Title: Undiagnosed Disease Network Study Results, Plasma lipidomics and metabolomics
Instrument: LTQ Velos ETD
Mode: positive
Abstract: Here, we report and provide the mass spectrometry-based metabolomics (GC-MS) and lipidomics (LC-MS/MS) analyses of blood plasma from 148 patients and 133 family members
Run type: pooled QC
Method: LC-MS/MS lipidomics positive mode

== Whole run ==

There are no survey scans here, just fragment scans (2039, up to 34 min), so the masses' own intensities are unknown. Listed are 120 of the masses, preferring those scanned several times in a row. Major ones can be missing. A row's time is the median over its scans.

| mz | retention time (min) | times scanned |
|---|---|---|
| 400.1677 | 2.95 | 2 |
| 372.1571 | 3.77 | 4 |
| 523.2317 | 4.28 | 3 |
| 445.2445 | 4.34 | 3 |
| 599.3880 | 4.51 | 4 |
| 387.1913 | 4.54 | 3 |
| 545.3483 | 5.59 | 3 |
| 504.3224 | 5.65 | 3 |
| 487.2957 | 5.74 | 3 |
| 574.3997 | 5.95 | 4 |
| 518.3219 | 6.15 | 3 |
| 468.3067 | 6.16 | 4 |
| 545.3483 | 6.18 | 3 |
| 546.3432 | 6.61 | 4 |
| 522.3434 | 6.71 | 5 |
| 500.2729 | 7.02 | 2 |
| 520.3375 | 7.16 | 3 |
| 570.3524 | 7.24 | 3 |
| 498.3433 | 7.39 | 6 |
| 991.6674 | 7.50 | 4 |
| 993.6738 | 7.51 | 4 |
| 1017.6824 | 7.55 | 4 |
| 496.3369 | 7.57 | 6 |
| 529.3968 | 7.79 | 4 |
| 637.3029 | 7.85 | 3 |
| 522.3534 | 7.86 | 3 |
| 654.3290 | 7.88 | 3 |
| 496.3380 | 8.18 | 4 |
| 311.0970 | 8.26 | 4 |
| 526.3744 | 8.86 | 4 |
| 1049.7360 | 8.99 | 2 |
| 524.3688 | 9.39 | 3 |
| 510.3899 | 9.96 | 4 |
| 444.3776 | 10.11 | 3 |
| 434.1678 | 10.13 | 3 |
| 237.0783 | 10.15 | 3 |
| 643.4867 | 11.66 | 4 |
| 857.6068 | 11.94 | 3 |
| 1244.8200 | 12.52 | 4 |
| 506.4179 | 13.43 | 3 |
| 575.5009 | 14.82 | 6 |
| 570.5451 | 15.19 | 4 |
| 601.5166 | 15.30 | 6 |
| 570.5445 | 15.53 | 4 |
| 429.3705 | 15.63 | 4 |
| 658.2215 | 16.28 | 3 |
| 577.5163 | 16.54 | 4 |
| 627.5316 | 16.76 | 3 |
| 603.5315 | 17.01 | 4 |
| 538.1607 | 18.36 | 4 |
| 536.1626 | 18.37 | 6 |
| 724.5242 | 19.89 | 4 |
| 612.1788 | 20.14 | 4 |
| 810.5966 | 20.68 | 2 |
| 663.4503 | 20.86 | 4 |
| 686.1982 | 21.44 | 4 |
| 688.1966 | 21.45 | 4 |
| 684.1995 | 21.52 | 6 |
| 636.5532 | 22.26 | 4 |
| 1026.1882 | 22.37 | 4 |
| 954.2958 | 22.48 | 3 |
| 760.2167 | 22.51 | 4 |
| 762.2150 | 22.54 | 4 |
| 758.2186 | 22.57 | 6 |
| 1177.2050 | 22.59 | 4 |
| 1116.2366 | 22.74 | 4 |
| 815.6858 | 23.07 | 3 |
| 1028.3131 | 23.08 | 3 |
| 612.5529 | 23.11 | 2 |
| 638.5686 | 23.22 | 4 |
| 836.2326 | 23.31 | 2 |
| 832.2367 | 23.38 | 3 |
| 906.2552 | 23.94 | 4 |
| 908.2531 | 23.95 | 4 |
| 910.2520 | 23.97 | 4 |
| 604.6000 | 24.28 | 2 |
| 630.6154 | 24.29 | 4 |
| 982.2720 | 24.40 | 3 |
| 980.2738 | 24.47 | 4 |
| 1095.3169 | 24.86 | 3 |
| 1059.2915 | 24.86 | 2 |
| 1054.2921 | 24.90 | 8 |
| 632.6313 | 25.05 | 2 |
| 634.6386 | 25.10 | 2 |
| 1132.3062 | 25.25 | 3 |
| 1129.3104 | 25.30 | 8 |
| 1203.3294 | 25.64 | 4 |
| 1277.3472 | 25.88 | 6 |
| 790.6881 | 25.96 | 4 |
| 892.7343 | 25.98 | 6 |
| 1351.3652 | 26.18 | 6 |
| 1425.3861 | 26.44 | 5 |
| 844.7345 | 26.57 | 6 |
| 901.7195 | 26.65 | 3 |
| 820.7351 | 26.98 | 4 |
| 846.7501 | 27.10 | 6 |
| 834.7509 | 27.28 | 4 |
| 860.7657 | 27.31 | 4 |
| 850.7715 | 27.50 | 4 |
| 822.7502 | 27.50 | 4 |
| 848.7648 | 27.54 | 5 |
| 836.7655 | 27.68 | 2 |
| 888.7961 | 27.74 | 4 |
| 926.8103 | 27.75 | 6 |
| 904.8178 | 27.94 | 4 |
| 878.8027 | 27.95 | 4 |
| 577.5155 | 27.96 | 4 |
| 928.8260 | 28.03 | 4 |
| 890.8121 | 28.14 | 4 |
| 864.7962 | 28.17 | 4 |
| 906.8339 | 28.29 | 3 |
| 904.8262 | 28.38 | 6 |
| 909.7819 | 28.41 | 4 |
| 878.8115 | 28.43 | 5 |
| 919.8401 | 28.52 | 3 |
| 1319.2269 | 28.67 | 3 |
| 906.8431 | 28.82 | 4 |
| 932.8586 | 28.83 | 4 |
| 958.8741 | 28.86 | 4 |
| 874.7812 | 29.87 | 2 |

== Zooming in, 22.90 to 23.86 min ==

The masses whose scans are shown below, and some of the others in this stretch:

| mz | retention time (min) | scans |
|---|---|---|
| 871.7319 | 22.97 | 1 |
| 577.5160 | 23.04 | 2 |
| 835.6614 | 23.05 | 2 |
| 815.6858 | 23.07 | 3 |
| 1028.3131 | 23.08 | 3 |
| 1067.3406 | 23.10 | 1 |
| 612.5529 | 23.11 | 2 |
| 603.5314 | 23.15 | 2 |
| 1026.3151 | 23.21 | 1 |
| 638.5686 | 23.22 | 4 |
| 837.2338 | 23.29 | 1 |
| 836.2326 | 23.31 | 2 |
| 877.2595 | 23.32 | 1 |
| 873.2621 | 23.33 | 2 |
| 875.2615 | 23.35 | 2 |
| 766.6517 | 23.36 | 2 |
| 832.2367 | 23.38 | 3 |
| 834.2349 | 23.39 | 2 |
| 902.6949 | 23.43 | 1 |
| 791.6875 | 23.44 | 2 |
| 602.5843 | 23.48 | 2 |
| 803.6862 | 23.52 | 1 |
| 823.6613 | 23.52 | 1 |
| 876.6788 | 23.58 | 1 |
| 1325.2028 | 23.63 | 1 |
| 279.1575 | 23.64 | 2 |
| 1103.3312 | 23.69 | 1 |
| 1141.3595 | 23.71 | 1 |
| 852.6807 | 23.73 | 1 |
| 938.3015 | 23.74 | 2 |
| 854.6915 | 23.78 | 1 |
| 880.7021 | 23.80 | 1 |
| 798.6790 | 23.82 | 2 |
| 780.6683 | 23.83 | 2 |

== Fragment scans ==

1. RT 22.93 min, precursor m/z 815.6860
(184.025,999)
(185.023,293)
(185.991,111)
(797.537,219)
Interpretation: Best ion formula, uncertain: C47H94N2O6P+. What was isolated is the M+2 isotope of that ion.

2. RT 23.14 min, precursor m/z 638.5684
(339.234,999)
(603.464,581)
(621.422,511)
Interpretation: Best ion formula, uncertain: C39H76NO5+. This scan alone may not settle the call. Some main peaks are unassigned, so the spectrum may be mixed.

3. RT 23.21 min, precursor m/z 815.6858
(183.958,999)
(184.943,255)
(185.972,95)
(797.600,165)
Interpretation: Best ion formula, uncertain: C47H94N2O6P+. What was isolated is the M+2 isotope of that ion.

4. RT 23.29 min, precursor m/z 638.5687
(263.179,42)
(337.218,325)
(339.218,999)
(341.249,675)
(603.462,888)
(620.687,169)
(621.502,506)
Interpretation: Best ion formula, uncertain: C39H76NO5+. This scan alone may not settle the call.

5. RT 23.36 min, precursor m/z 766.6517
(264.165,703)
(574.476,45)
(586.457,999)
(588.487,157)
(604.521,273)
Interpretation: Composition C46H88NO7+; not identified further. This scan alone may not settle the call. Some main peaks are unassigned, so the spectrum may be mixed.

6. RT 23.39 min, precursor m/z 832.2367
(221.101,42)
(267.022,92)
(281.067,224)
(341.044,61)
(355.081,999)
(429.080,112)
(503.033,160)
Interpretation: Reads as siloxane background ion. This scan alone may not settle the call.

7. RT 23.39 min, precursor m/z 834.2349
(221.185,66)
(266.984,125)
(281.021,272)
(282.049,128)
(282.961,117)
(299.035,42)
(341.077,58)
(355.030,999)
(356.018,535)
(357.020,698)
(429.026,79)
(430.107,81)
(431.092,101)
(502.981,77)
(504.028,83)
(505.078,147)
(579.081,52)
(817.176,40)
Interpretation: Reads as siloxane background ion. This scan alone may not settle the call.

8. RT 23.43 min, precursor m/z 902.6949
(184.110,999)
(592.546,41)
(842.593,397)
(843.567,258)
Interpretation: Probably PC O-46:7, C54H96NO7P, as [M+H]+. This scan alone may not settle the call.
Peak assignments:
- 184.110 C6H19NO3P+
- 592.546 C41H70NO+

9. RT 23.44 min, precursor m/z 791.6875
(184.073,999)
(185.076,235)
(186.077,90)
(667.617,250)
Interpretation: Probably SM 40:0;O2, C45H93N2O6P, as [M+H]+. What was isolated is the M+2 isotope of that ion.

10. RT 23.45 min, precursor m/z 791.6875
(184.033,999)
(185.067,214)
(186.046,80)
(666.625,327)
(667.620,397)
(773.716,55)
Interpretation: Best ion formula, uncertain: C45H94N2O6P+. What was isolated is the M+2 isotope of that ion.

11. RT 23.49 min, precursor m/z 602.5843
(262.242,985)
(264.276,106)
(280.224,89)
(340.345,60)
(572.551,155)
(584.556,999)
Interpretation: Composition C40H76NO2+; not identified further. This scan alone may not settle the call.

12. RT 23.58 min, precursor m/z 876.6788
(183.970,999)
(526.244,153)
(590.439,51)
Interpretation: Best ion formula, uncertain: C52H95NO7P+. This scan alone may not settle the call. Some main peaks are unassigned, so the spectrum may be mixed.

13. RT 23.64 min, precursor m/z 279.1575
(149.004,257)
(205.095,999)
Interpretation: Best ion formula, uncertain: C16H23O4+. Some main peaks are unassigned, so the spectrum may be mixed.

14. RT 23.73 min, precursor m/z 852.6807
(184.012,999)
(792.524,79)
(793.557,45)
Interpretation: Best ion formula, uncertain: C50H95NO7P+. This scan alone may not settle the call.

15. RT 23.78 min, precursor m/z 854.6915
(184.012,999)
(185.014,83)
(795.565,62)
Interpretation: Best ion formula, uncertain: C50H97NO7P+. This scan alone may not settle the call.

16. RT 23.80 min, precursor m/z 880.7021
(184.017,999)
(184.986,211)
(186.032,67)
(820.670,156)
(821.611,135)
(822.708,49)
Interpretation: Best ion formula, uncertain: C52H97NO7P+. What was isolated is the M+2 isotope of that ion.

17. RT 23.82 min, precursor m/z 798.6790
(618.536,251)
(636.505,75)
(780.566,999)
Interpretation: Composition C47H92NO8+; not identified further. This scan alone may not settle the call. Some main peaks are unassigned, so the spectrum may be mixed.

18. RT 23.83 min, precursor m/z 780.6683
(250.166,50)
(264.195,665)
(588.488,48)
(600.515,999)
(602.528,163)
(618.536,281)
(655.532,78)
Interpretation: Composition C47H90NO7+; not identified further. This scan alone may not settle the call.

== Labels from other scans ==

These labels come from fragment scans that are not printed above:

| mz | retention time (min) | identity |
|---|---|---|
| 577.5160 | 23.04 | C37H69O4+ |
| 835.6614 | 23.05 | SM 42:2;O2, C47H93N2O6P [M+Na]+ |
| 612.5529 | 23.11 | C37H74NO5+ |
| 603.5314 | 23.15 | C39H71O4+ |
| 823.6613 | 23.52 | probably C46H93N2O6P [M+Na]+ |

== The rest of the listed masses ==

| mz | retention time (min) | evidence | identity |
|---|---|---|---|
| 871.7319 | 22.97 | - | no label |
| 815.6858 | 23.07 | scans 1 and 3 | perhaps an isotope peak of C47H94N2O6P+ |
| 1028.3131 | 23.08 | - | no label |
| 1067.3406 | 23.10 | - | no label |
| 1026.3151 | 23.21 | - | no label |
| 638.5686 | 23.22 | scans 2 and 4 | tentatively C39H76NO5+ (the spectrum may be mixed) |
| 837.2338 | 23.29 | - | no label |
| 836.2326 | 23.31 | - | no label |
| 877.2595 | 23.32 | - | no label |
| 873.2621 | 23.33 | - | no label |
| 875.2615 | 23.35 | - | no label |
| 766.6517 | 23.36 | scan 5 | probably C46H88NO7+ (the spectrum may be mixed) |
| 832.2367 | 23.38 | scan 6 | probably a siloxane background ion |
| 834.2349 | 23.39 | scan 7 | probably a siloxane background ion |
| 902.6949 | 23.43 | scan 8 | likely PC O-46:7, C54H96NO7P [M+H]+ |
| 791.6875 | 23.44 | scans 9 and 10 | perhaps an isotope peak of C45H94N2O6P+ |
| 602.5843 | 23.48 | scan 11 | probably C40H76NO2+ |
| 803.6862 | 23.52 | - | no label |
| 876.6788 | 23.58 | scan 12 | tentatively C52H95NO7P+ (the spectrum may be mixed) |
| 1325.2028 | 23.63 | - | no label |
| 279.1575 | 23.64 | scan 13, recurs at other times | tentatively C16H23O4+ (the spectrum may be mixed) (perhaps background, or a peak's tail) |
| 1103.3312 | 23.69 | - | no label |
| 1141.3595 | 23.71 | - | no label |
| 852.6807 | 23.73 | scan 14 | tentatively C50H95NO7P+ |
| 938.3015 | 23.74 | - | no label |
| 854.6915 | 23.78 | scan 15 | tentatively C50H97NO7P+ |
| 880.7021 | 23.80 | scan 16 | perhaps an isotope peak of C52H97NO7P+ |
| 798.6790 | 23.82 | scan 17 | probably C47H92NO8+ (the spectrum may be mixed) |
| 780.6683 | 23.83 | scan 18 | probably C47H90NO7+ |